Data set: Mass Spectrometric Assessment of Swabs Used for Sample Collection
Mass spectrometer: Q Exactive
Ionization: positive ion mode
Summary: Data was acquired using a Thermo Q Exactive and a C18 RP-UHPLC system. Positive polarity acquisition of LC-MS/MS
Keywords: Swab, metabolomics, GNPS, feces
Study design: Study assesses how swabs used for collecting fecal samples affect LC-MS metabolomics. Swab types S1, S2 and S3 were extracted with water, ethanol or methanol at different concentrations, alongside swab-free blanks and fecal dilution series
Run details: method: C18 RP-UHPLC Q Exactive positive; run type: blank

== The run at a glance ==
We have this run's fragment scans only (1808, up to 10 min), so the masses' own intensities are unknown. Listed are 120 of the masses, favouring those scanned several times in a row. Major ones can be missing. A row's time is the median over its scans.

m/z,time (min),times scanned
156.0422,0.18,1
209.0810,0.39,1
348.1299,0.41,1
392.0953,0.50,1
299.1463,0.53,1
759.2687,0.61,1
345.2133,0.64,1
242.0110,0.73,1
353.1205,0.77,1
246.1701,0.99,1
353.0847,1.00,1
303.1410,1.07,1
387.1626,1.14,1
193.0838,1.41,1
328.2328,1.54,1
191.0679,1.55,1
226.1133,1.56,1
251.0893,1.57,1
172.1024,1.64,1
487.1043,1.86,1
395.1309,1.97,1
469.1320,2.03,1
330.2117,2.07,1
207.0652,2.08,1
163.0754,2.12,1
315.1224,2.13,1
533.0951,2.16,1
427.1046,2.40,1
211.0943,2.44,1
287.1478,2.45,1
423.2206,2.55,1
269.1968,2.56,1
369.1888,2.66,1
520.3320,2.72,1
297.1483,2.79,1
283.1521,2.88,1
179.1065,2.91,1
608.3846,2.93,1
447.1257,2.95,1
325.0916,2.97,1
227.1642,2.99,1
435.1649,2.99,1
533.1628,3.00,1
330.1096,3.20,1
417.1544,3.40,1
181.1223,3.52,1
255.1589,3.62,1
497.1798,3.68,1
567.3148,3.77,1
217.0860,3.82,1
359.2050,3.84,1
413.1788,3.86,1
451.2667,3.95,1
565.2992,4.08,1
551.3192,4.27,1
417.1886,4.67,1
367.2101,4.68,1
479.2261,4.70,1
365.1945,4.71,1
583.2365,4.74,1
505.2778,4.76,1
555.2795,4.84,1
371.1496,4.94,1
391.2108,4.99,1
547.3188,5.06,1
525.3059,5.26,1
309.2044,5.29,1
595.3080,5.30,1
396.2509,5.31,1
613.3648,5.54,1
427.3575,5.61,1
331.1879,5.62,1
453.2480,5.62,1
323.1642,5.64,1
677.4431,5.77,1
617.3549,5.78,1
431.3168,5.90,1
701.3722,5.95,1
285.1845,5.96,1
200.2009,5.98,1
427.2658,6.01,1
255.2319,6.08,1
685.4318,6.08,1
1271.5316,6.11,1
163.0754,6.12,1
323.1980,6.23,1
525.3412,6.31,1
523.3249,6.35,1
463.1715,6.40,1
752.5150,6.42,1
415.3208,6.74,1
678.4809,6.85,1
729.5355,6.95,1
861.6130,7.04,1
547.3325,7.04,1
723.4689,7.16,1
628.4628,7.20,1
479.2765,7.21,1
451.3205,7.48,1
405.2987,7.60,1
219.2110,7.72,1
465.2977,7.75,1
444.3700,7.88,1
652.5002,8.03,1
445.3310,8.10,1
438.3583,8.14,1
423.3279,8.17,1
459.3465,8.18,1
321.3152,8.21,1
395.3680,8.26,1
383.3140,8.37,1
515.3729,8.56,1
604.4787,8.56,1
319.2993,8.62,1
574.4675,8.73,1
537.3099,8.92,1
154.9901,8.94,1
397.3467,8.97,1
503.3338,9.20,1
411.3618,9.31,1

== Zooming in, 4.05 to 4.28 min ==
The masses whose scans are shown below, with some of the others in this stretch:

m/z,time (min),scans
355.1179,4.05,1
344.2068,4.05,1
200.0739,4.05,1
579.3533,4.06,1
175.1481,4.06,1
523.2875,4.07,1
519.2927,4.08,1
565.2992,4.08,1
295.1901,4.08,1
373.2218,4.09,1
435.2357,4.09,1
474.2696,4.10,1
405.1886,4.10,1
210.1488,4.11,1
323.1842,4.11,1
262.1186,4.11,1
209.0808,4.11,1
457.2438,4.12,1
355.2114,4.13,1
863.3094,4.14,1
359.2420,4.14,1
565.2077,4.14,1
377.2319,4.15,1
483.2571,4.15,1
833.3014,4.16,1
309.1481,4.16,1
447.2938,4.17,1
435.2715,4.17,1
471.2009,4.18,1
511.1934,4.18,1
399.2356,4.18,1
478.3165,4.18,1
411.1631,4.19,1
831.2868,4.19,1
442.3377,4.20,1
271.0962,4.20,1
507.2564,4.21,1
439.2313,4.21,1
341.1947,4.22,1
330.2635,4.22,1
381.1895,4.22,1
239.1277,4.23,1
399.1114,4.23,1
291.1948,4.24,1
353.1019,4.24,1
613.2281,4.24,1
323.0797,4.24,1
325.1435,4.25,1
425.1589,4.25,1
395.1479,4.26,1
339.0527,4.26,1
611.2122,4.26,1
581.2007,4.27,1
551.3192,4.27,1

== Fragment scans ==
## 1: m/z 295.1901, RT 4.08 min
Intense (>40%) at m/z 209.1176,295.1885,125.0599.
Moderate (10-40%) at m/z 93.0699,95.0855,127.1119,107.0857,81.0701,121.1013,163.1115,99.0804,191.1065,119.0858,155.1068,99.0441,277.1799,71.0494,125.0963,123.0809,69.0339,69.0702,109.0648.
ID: Ion C17H27O4+, likely [M+H]+ of C17H26O4; structure open. (p = 0.85).
Assigned peaks: 295.1885 = C17H27O4+ (precursor); 277.1799 = C17H25O3+ loss of H2O; 209.1176 = C12H17O3+ loss of C5H10O; 191.1065 = C12H15O2+ loss of C5H12O2; 163.1115 = C11H15O+ loss of C6H12O3; 155.1068 = C9H15O2+ loss of C8H12O2; 127.1119 = C8H15O+ loss of C9H12O3; 125.0599 = C7H9O2+ loss of C10H18O2; 123.0809 = C8H11O+ loss of C9H16O3; 119.0858 = C9H11+ loss of C8H16O4; 109.0648 = C7H9O+ loss of C10H18O3; 107.0857 = C8H11+ loss of C9H16O4; 99.0804 = C6H11O+ loss of C11H16O3; 99.0441 = C5H7O2+ loss of C12H20O2; 95.0855 = C7H11+; 93.0699 = C7H9+; 81.0701 = C6H9+; 71.0494 = C4H7O+; 69.0702 = C5H9+; 69.0339 = C4H5O+

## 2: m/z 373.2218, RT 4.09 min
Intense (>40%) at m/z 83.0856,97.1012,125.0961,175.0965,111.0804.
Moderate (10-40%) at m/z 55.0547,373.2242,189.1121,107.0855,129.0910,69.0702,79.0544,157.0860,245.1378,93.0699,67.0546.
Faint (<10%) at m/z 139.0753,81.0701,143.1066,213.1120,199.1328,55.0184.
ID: Best ion formula, uncertain: C19H33O7+. (p = 0.88).
Assigned peaks: 373.2242 = C19H33O7+ (precursor); 245.1378 = C12H21O5+ loss of C7H12O2; 213.1120 = C11H17O4+ loss of C8H16O3; 199.1328 = C11H19O3+ loss of C8H14O4; 189.1121 = C9H17O4+ loss of C10H16O3; 175.0965 = C8H15O4+ loss of C11H18O3; 157.0860 = C8H13O3+; 143.1066 = C8H15O2+; 139.0753 = C8H11O2+; 129.0910 = C7H13O2+; 111.0804 = C7H11O+; 107.0855 = C8H11+; 97.1012 = C7H13+; 93.0699 = C7H9+; 83.0856 = C6H11+; 81.0701 = C6H9+; 79.0544 = C6H7+; 69.0702 = C5H9+; 67.0546 = C5H7+; 55.0547 = C4H7+; 55.0184 = C3H3O+

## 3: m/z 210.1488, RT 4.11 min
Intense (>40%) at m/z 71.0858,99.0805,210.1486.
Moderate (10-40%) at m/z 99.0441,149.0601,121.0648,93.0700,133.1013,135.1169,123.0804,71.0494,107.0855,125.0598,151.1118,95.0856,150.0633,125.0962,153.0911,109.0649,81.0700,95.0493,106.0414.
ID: Ion formula C12H20NO2+; adduct and structure open. (p = 0.94).
Assigned peaks: 210.1486 = C12H20NO2+ (precursor); 153.0911 = C9H13O2+ loss of C3H7N; 151.1118 = C10H15O+ loss of C2H5NO; 135.1169 = C10H15+ loss of C2H5NO2; 133.1013 = C10H13+ loss of C2H7NO2; 125.0598 = C7H9O2+ loss of C5H11N; 123.0804 = C8H11O+ loss of C4H9NO; 121.0648 = C8H9O+ loss of C4H11NO; 109.0649 = C7H9O+ loss of C5H11NO; 107.0855 = C8H11+ loss of C4H9NO2; 106.0414 = C7H6O+•; 99.0805 = C6H11O+ loss of C6H9NO; 99.0441 = C5H7O2+ loss of C7H13N; 95.0856 = C7H11+ loss of C5H9NO2; 95.0493 = C6H7O+ loss of C6H13NO; 93.0700 = C7H9+ loss of C5H11NO2; 81.0700 = C6H9+ loss of C6H11NO2; 71.0858 = C5H11+ loss of C7H9NO2; 71.0494 = C4H7O+ loss of C8H13NO

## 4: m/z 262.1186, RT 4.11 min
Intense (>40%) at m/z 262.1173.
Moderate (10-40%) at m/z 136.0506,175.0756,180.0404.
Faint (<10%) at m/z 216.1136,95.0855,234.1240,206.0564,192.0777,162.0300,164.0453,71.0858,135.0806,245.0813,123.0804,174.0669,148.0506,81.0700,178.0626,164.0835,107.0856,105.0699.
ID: Ion C13H16N3O3+, likely [M+H]+ of C13H15N3O3; structure open. (p = 0.94).
Assigned peaks: 262.1173 = C13H16N3O3+ (precursor); 234.1240 = C12H16N3O2+ loss of CO; 216.1136 = C12H14N3O+ loss of CH2O2; 206.0564 = C9H8N3O3+ loss of C4H8; 192.0777 = C9H10N3O2+ loss of C4H6O; 180.0404 = C7H6N3O3+ loss of C6H10; 178.0626 = C10H10O3+•; 175.0756 = C11H11O2+ loss of C2H5N3O; 174.0669 = C9H8N3O+ loss of C4H8O2; 164.0835 = C10H12O2+•; 164.0453 = C7H6N3O2+ loss of C6H10O; 162.0300 = C7H4N3O2+ loss of C6H12O; 148.0506 = C7H6N3O+ loss of C6H10O2; 136.0506 = C6H6N3O+ loss of C7H10O2; 135.0806 = C9H11O+ loss of C4H5N3O2; 123.0804 = C8H11O+ loss of C5H5N3O2; 107.0856 = C8H11+ loss of C5H5N3O3; 105.0699 = C8H9+ loss of C5H7N3O3; 95.0855 = C7H11+ loss of C6H5N3O3; 81.0700 = C6H9+ loss of C7H7N3O3; 71.0858 = C5H11+ loss of C8H5N3O3

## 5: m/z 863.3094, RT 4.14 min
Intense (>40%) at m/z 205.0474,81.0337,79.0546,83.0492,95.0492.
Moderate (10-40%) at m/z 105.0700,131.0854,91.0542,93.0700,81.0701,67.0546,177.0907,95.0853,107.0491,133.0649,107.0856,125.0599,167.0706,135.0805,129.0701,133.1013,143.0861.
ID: Fragments with one fitting formula: 167.0706 C9H11O3+, 143.0861 C11H11+, 135.0805 C9H11O+, 133.1013 C10H13+, 131.0854 C10H11+, 129.0701 C10H9+, 125.0599 C7H9O2+, 107.0856 C8H11+, 107.0491 C7H7O+, 105.0700 C8H9+, 95.0853 C7H11+, 95.0492 C6H7O+, 93.0700 C7H9+, 91.0542 C7H7+, 83.0492 C5H7O+, 81.0701 C6H9+, 81.0337 C5H5O+, 79.0546 C6H7+, 67.0546 C5H7+. Often a marker: 91.0542 (benzyl or tropylium); isomers are possible. No confident formula. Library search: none.

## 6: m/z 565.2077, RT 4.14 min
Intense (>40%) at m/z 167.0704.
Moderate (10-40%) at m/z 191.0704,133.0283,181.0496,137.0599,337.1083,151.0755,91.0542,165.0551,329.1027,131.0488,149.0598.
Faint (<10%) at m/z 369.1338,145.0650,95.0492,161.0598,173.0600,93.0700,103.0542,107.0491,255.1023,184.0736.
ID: Ion formula C31H33O10+; adduct and structure open. (p = 0.93).
Assigned peaks: 369.1338 = C21H21O6+ loss of C10H12O4; 337.1083 = C20H17O5+; 329.1027 = C18H17O6+; 255.1023 = C16H15O3+; 191.0704 = C11H11O3+; 181.0496 = C9H9O4+; 173.0600 = C11H9O2+; 167.0704 = C9H11O3+; 165.0551 = C9H9O3+; 161.0598 = C10H9O2+; 151.0755 = C9H11O2+; 149.0598 = C9H9O2+; 145.0650 = C10H9O+; 137.0599 = C8H9O2+; 133.0283 = C8H5O2+; 131.0488 = C9H7O+; 107.0491 = C7H7O+; 103.0542 = C8H7+; 95.0492 = C6H7O+; 93.0700 = C7H9+; 91.0542 = C7H7+

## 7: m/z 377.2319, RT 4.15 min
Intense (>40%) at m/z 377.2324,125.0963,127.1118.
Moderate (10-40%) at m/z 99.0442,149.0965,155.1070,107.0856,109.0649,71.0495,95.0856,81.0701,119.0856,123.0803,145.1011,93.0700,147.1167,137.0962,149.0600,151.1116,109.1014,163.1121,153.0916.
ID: Best ion formula, uncertain: C22H33O5+. (p = 0.84).
Assigned peaks: 377.2324 = C22H33O5+ (precursor); 163.1121 = C11H15O+; 155.1070 = C9H15O2+; 153.0916 = C9H13O2+; 151.1116 = C10H15O+; 149.0965 = C10H13O+; 149.0600 = C9H9O2+; 147.1167 = C11H15+; 145.1011 = C11H13+; 137.0962 = C9H13O+; 127.1118 = C8H15O+; 123.0803 = C8H11O+; 119.0856 = C9H11+; 109.1014 = C8H13+; 109.0649 = C7H9O+; 107.0856 = C8H11+; 99.0442 = C5H7O2+; 95.0856 = C7H11+; 93.0700 = C7H9+; 81.0701 = C6H9+; 71.0495 = C4H7O+

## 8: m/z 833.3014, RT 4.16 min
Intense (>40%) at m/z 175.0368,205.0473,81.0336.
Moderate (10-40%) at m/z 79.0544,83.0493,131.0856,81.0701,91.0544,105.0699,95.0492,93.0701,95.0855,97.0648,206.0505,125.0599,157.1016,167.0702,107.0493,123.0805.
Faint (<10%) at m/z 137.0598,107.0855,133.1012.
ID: Fragments with one fitting formula: 157.1016 C12H13+, 133.1012 C10H13+, 131.0856 C10H11+, 125.0599 C7H9O2+, 123.0805 C8H11O+, 107.0855 C8H11+, 107.0493 C7H7O+, 105.0699 C8H9+, 97.0648 C6H9O+, 95.0855 C7H11+, 95.0492 C6H7O+, 93.0701 C7H9+, 91.0544 C7H7+, 83.0493 C5H7O+, 81.0701 C6H9+, 81.0336 C5H5O+, 79.0544 C6H7+. Often a marker: 91.0544 (benzyl or tropylium); isomers are possible. No confident formula. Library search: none.

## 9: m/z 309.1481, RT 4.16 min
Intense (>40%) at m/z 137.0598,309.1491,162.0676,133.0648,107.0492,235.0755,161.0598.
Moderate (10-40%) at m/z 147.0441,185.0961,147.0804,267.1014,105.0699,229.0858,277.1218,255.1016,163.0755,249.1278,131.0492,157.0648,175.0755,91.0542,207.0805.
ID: Ion formula C20H21O3+; adduct and structure open. (p = 0.98).
Assigned peaks: 309.1491 = C20H21O3+ (precursor); 277.1218 = C19H17O2+ loss of CH4O; 267.1014 = C17H15O3+ loss of C3H6; 255.1016 = C16H15O3+ loss of C4H6; 249.1278 = C18H17O+ loss of C2H4O2; 235.0755 = C16H11O2+ loss of C4H10O; 229.0858 = C14H13O3+ loss of C6H8; 207.0805 = C15H11O+ loss of C5H10O2; 185.0961 = C13H13O+ loss of C7H8O2; 175.0755 = C11H11O2+ loss of C9H10O; 163.0755 = C10H11O2+ loss of C10H10O; 162.0676 = C10H10O2+•; 161.0598 = C10H9O2+ loss of C10H12O; 157.0648 = C11H9O+ loss of C9H12O2; 147.0804 = C10H11O+ loss of C10H10O2; 147.0441 = C9H7O2+ loss of C11H14O; 137.0598 = C8H9O2+ loss of C12H12O; 133.0648 = C9H9O+ loss of C11H12O2; 131.0492 = C9H7O+ loss of C11H14O2; 107.0492 = C7H7O+; 105.0699 = C8H9+; 91.0542 = C7H7+

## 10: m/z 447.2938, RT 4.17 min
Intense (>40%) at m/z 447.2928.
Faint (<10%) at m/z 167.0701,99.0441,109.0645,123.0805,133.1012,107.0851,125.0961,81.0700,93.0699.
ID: Tentatively PPG (7), CC(O)COC(C)COC(C)COC(C)COC(C)COC(C)COC(C)CO (C21H44O8, [M+Na]+). Another ion of the same compound would help confirm this. (p = 0.62).
Assigned peaks: 447.2928 = C21H44NaO8+ (precursor); 167.0701 = C9H11O3+; 133.1012 = C10H13+; 123.0805 = C8H11O+; 109.0645 = C7H9O+; 107.0851 = C8H11+; 99.0441 = C5H7O2+; 93.0699 = C7H9+; 81.0700 = C6H9+

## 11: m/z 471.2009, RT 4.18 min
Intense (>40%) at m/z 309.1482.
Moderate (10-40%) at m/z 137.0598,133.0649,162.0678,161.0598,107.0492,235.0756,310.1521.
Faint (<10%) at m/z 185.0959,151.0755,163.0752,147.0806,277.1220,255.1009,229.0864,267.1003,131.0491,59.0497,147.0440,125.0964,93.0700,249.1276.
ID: Best ion formula, uncertain: C26H31O8+. (p = 0.75).
Assigned peaks: 309.1482 = C20H21O3+ loss of C6H10O5; 277.1220 = C19H17O2+ loss of C7H14O6; 255.1009 = C16H15O3+; 249.1276 = C18H17O+; 235.0756 = C16H11O2+; 229.0864 = C14H13O3+; 185.0959 = C13H13O+; 163.0752 = C10H11O2+; 162.0678 = C10H10O2+•; 161.0598 = C10H9O2+; 151.0755 = C9H11O2+; 147.0806 = C10H11O+; 147.0440 = C9H7O2+; 137.0598 = C8H9O2+; 133.0649 = C9H9O+; 131.0491 = C9H7O+; 107.0492 = C7H7O+; 93.0700 = C7H9+; 59.0497 = C3H7O+

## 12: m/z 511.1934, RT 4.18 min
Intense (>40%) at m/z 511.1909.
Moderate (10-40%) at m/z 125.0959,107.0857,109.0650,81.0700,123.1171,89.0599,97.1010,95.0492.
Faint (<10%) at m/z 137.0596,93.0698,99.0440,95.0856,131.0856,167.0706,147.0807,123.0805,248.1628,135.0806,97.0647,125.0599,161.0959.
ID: Fragments with one fitting formula: 167.0706 C9H11O3+, 135.0806 C9H11O+, 131.0856 C10H11+, 125.0599 C7H9O2+, 123.1171 C9H15+, 123.0805 C8H11O+, 109.0650 C7H9O+, 107.0857 C8H11+, 99.0440 C5H7O2+, 97.1010 C7H13+, 97.0647 C6H9O+, 95.0856 C7H11+, 95.0492 C6H7O+, 93.0698 C7H9+, 89.0599 C4H9O2+, 81.0700 C6H9+. Often a marker: 89.0599 (polyethylene glycol unit); isomers are possible. No confident formula. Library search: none.

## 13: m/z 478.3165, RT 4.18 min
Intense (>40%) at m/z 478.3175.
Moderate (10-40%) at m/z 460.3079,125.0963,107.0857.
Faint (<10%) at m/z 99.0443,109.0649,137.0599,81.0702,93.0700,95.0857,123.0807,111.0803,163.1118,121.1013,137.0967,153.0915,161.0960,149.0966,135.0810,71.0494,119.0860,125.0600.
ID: Ion formula C27H44NO6+; adduct and structure open. (p = 0.92).
Assigned peaks: 478.3175 = C27H44NO6+ (precursor); 460.3079 = C27H42NO5+ loss of H2O; 163.1118 = C11H15O+; 161.0960 = C11H13O+; 153.0915 = C9H13O2+; 149.0966 = C10H13O+; 137.0967 = C9H13O+; 137.0599 = C8H9O2+; 135.0810 = C9H11O+; 125.0600 = C7H9O2+; 123.0807 = C8H11O+; 119.0860 = C9H11+; 111.0803 = C7H11O+; 109.0649 = C7H9O+; 107.0857 = C8H11+; 99.0443 = C5H7O2+; 95.0857 = C7H11+; 93.0700 = C7H9+; 81.0702 = C6H9+; 71.0494 = C4H7O+

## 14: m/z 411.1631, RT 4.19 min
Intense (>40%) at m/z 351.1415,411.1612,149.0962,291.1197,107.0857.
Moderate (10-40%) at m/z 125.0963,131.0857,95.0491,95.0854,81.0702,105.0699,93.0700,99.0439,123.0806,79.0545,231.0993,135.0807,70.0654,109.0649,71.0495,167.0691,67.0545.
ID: Losses from the precursor: C2H4O2 to 351.1415, C6H12O6 to 231.0993. Fragments with one fitting formula: 149.0962 C10H13O+, 135.0807 C9H11O+, 131.0857 C10H11+, 123.0806 C8H11O+, 109.0649 C7H9O+, 107.0857 C8H11+, 105.0699 C8H9+, 99.0439 C5H7O2+, 95.0854 C7H11+, 95.0491 C6H7O+, 93.0700 C7H9+, 81.0702 C6H9+, 79.0545 C6H7+, 71.0495 C4H7O+, 70.0654 C4H8N+, 67.0545 C5H7+. No confident formula. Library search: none.

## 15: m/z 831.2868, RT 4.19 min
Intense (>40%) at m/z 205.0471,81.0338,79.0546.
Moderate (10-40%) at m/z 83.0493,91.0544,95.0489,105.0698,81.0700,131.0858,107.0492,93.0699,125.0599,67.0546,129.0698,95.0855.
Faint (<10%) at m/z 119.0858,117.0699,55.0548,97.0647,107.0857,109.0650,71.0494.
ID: Fragments with one fitting formula: 131.0858 C10H11+, 129.0698 C10H9+, 125.0599 C7H9O2+, 119.0858 C9H11+, 117.0699 C9H9+, 109.0650 C7H9O+, 107.0857 C8H11+, 107.0492 C7H7O+, 105.0698 C8H9+, 97.0647 C6H9O+, 95.0855 C7H11+, 95.0489 C6H7O+, 93.0699 C7H9+, 91.0544 C7H7+, 83.0493 C5H7O+, 81.0700 C6H9+, 81.0338 C5H5O+, 79.0546 C6H7+, 71.0494 C4H7O+, 67.0546 C5H7+, 55.0548 C4H7+. Often a marker: 91.0544 (benzyl or tropylium); isomers are possible. No confident formula. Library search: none.

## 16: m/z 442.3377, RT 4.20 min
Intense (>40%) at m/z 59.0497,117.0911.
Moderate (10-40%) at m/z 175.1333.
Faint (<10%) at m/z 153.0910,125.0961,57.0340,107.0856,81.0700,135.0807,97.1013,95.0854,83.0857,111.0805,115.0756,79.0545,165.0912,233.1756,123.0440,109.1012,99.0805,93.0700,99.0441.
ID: Elutes with scan 10, and the two masses fit one molecule, C21H44O8, as [M+Na]+ there and [M+NH4]+ here. Tentatively PPG (7), CC(O)COC(C)COC(C)COC(C)COC(C)COC(C)COC(C)CO (C21H44O8, [M+NH4]+). (p = 0.70).
Assigned peaks: 175.1333 = C9H19O3+; 153.0910 = C9H13O2+; 135.0807 = C9H11O+; 117.0911 = C6H13O2+; 107.0856 = C8H11+; 97.1013 = C7H13+; 95.0854 = C7H11+; 83.0857 = C6H11+; 81.0700 = C6H9+; 59.0497 = C3H7O+; 57.0340 = C3H5O+
Structure candidates for C21H44O8 [M+NH4]+, most likely first: 70% PPG (7), CC(O)COC(C)COC(C)COC(C)COC(C)COC(C)COC(C)CO; 5% CC(O)COCC(C)OCC(C)OCC(C)OCC(C)OCC(C)OCC(C)O; 25% not listed

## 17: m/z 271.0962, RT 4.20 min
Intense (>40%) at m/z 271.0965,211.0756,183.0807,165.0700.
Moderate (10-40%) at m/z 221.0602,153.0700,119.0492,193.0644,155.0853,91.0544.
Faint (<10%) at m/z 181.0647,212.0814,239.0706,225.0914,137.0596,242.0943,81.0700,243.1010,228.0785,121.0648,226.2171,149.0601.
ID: [M+H]+ of C16H14O4; a weak lead is COc1cc(C=Cc2ccc(O)c(C=O)c2)ccc1O or something close to it. (p = 0.51).
Assigned peaks: 271.0965 = C16H15O4+ (precursor); 243.1010 = C15H15O3+ loss of CO; 242.0943 = C15H14O3+•; 239.0706 = C15H11O3+ loss of CH4O; 225.0914 = C15H13O2+ loss of CH2O2; 221.0602 = C15H9O2+; 211.0756 = C14H11O2+ loss of C2H4O2; 193.0644 = C14H9O+ loss of C2H6O3; 183.0807 = C13H11O+ loss of C3H4O3; 181.0647 = C13H9O+ loss of C3H6O3; 165.0700 = C13H9+ loss of C3H6O4; 155.0853 = C12H11+ loss of C4H4O4; 153.0700 = C12H9+ loss of C4H6O4; 149.0601 = C9H9O2+ loss of C7H6O2; 137.0596 = C8H9O2+ loss of C8H6O2; 121.0648 = C8H9O+ loss of C8H6O3; 119.0492 = C8H7O+ loss of C8H8O3; 91.0544 = C7H7+ loss of C9H8O4; 81.0700 = C6H9+ loss of C10H6O4
Structure candidates for C16H14O4 [M+H]+, most likely first: 12% COc1cc(C=Cc2ccc(O)c(C=O)c2)ccc1O; 5% COc1cc(C=Cc2ccc(O)cc2)cc(C=O)c1O (in silico); 83% not listed

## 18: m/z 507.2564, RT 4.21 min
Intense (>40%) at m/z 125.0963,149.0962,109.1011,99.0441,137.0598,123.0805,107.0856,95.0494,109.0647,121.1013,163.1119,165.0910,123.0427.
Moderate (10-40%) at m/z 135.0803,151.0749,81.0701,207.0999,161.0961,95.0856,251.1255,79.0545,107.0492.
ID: Best ion formula, uncertain: C25H40NaO9+. A better scan would help confirm this. (p = 0.66).
Assigned peaks: 251.1255 = C12H20NaO4+; 207.0999 = C10H16NaO3+; 165.0910 = C10H13O2+; 163.1119 = C11H15O+; 161.0961 = C11H13O+; 151.0749 = C9H11O2+; 149.0962 = C10H13O+; 137.0598 = C8H9O2+; 135.0803 = C9H11O+; 123.0805 = C8H11O+; 123.0427 = C5H8NaO2+; 109.1011 = C8H13+; 109.0647 = C7H9O+; 107.0856 = C8H11+; 107.0492 = C7H7O+; 99.0441 = C5H7O2+; 95.0856 = C7H11+; 95.0494 = C6H7O+; 81.0701 = C6H9+; 79.0545 = C6H7+

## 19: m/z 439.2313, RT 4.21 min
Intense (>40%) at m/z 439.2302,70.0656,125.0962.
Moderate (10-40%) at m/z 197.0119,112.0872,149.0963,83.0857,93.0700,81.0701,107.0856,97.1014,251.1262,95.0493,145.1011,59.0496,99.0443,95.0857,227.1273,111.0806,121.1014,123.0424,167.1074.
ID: Fragments with one fitting formula: 167.1074 C10H15O2+, 149.0963 C10H13O+, 145.1011 C11H13+, 112.0872 C5H10N3+, 111.0806 C7H11O+, 107.0856 C8H11+, 99.0443 C5H7O2+, 97.1014 C7H13+, 95.0857 C7H11+, 95.0493 C6H7O+, 93.0700 C7H9+, 83.0857 C6H11+, 81.0701 C6H9+, 70.0656 C4H8N+, 59.0496 C3H7O+. Often a marker: 70.0656 (proline immonium); isomers are possible. No confident formula. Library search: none.

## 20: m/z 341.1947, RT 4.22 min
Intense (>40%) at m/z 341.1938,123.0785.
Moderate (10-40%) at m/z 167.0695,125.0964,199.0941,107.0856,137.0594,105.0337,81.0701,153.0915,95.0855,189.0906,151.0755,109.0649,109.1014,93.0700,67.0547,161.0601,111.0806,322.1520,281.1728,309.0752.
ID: Fragments with one fitting formula: 153.0915 C9H13O2+, 111.0806 C7H11O+, 109.1014 C8H13+, 109.0649 C7H9O+, 107.0856 C8H11+, 95.0855 C7H11+, 93.0700 C7H9+, 81.0701 C6H9+, 67.0547 C5H7+. No confident formula. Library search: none.

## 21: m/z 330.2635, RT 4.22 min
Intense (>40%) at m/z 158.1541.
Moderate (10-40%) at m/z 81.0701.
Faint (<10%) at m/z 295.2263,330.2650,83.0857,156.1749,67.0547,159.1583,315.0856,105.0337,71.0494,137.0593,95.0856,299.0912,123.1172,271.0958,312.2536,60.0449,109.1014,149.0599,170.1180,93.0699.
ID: Ion C18H36NO4+, likely [M+H]+ of C18H35NO4; structure open. (p = 0.73).
Assigned peaks: 330.2650 = C18H36NO4+ (precursor); 295.2263 = C18H31O3+ loss of H2O + NH3; 158.1541 = C9H20NO+ loss of C9H16O3; 156.1749 = C10H22N+ loss of C8H14O4; 137.0593 = C8H9O2+; 123.1172 = C9H15+; 105.0337 = C7H5O+; 95.0856 = C7H11+; 83.0857 = C6H11+; 81.0701 = C6H9+; 71.0494 = C4H7O+; 67.0547 = C5H7+

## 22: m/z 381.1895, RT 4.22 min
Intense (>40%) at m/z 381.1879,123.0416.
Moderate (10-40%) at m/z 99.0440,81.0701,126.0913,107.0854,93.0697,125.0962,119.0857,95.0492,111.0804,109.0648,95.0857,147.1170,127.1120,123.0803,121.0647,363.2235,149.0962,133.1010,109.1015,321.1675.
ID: Fragments with one fitting formula: 149.0962 C10H13O+, 147.1170 C11H15+, 133.1010 C10H13+, 127.1120 C8H15O+, 126.0913 C7H12NO+, 123.0803 C8H11O+, 121.0647 C8H9O+, 119.0857 C9H11+, 111.0804 C7H11O+, 109.1015 C8H13+, 109.0648 C7H9O+, 107.0854 C8H11+, 99.0440 C5H7O2+, 95.0857 C7H11+, 95.0492 C6H7O+, 93.0697 C7H9+, 81.0701 C6H9+. No confident formula. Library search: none.

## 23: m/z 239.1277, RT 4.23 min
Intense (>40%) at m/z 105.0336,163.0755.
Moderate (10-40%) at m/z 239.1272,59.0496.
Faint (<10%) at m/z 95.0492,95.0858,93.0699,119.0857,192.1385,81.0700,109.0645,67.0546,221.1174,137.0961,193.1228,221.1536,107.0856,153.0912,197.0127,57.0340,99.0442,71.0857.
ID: Ion C13H19O4+, likely [M+H]+ of C13H18O4; structure open. (p = 0.96). Likely class: Benzene and substituted derivatives.
Assigned peaks: 239.1272 = C13H19O4+ (precursor); 221.1174 = C13H17O3+ loss of H2O; 193.1228 = C12H17O2+ loss of CH2O2; 163.0755 = C10H11O2+ loss of C3H8O2; 153.0912 = C9H13O2+ loss of C4H6O2; 137.0961 = C9H13O+ loss of C4H6O3; 119.0857 = C9H11+ loss of C4H8O4; 109.0645 = C7H9O+ loss of C6H10O3; 107.0856 = C8H11+ loss of C5H8O4; 105.0336 = C7H5O+ loss of C6H14O3; 99.0442 = C5H7O2+ loss of C8H12O2; 95.0858 = C7H11+ loss of C6H8O4; 95.0492 = C6H7O+ loss of C7H12O3; 93.0699 = C7H9+ loss of C6H10O4; 81.0700 = C6H9+ loss of C7H10O4; 71.0857 = C5H11+ loss of C8H8O4; 67.0546 = C5H7+ loss of C8H12O4; 59.0496 = C3H7O+ loss of C10H12O3; 57.0340 = C3H5O+ loss of C10H14O3

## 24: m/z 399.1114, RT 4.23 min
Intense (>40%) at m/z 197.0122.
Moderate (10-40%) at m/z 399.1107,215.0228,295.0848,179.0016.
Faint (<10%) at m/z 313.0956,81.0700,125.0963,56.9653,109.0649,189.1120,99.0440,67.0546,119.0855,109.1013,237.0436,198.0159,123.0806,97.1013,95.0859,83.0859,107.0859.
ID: Tentative formulas, best first: C18H23O8S+, score 0.32. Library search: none.

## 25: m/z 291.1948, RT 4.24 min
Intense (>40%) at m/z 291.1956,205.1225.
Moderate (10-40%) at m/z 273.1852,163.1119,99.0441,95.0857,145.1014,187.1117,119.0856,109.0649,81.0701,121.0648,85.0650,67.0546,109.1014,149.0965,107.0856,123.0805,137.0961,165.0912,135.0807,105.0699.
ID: Ion formula C18H27O3+; adduct and structure open. (p = 1.00).
Assigned peaks: 291.1956 = C18H27O3+ (precursor); 273.1852 = C18H25O2+ loss of H2O; 205.1225 = C13H17O2+ loss of C5H10O; 187.1117 = C13H15O+ loss of C5H12O2; 165.0912 = C10H13O2+ loss of C8H14O; 163.1119 = C11H15O+ loss of C7H12O2; 149.0965 = C10H13O+ loss of C8H14O2; 145.1014 = C11H13+ loss of C7H14O3; 137.0961 = C9H13O+ loss of C9H14O2; 135.0807 = C9H11O+ loss of C9H16O2; 123.0805 = C8H11O+ loss of C10H16O2; 121.0648 = C8H9O+ loss of C10H18O2; 119.0856 = C9H11+ loss of C9H16O3; 109.1014 = C8H13+ loss of C10H14O3; 109.0649 = C7H9O+ loss of C11H18O2; 107.0856 = C8H11+ loss of C10H16O3; 105.0699 = C8H9+ loss of C10H18O3; 99.0441 = C5H7O2+ loss of C13H20O; 95.0857 = C7H11+ loss of C11H16O3; 85.0650 = C5H9O+; 81.0701 = C6H9+; 67.0546 = C5H7+

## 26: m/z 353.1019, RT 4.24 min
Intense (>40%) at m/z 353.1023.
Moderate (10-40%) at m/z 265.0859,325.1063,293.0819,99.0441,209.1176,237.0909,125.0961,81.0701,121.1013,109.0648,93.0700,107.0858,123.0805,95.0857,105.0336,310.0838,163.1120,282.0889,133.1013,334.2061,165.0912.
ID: Ion C20H17O6+, likely [M+H]+ of C20H16O6; structure open. (p = 0.71).
Assigned peaks: 353.1023 = C20H17O6+ (precursor); 325.1063 = C19H17O5+ loss of CO; 310.0838 = C18H14O5+•; 293.0819 = C18H13O4+ loss of C2H4O2; 282.0889 = C17H14O4+•; 265.0859 = C17H13O3+ loss of C3H4O3; 237.0909 = C16H13O2+ loss of C4H4O4; 123.0805 = C8H11O+; 109.0648 = C7H9O+; 107.0858 = C8H11+; 105.0336 = C7H5O+; 99.0441 = C5H7O2+; 93.0700 = C7H9+; 81.0701 = C6H9+

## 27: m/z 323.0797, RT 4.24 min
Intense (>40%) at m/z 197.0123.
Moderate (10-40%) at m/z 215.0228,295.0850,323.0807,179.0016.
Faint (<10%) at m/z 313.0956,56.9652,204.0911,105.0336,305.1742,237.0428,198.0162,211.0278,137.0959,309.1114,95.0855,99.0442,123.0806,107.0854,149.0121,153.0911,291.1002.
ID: Reads as metal adduct ion. (p = 0.71)

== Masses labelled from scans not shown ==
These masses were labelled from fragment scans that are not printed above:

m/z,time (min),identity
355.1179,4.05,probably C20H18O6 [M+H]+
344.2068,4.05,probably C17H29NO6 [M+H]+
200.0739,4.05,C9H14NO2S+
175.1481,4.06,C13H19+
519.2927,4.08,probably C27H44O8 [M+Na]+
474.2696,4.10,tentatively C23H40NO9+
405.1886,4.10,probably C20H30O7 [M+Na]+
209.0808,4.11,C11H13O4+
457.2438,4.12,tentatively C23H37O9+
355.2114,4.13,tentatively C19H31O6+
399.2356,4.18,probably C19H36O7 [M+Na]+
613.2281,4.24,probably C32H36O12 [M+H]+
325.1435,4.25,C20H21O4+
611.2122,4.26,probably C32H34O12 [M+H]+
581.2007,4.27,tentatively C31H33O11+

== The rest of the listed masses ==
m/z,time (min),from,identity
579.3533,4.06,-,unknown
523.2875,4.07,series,"probably a PEG-type polymer or detergent, one of a series 44.026 Da apart in neutral mass"
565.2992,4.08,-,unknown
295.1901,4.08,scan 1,probably C17H26O4 [M+H]+
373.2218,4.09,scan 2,tentatively C19H33O7+
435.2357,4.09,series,"probably a PEG-type polymer or detergent, one of a series 44.026 Da apart in neutral mass"
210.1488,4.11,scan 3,C12H20NO2+
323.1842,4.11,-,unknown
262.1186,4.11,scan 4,probably C13H15N3O3 [M+H]+
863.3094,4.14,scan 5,unknown
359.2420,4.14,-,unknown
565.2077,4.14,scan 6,C31H33O10+
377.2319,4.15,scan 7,tentatively C22H33O5+
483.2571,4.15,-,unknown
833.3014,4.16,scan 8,unknown
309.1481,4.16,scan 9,C20H21O3+
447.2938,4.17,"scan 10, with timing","probably [M+Na]+ of the molecule that gives 442.3377 (tentatively PPG (7)), usually a lab contaminant"
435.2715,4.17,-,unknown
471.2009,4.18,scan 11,tentatively C26H31O8+
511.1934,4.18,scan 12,unknown
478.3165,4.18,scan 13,C27H44NO6+
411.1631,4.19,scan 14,unknown
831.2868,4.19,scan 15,unknown
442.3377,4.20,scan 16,"tentatively PPG (7), C21H44O8 [M+NH4]+, usually a lab contaminant"
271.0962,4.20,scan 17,"tentatively COc1cc(C=Cc2ccc(O)c(C=O)c2)ccc1O or an isomer, C16H14O4 [M+H]+"
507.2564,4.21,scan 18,tentatively C25H40NaO9+
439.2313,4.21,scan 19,unknown
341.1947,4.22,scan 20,unknown
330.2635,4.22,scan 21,probably C18H35NO4 [M+H]+
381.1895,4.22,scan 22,unknown
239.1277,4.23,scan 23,probably C13H18O4 [M+H]+
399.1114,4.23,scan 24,unknown
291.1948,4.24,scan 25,C18H27O3+
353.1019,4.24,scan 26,probably C20H16O6 [M+H]+
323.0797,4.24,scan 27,probably a metal adduct ion
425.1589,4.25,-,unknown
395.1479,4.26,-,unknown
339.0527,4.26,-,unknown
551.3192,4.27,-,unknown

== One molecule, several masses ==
- At 4.20 min, 2 masses probably come from one molecule, tentatively PPG (7) (C21H44O8), usually a lab contaminant: 442.3377 [M+NH4]+ and 447.2938 [M+Na]+.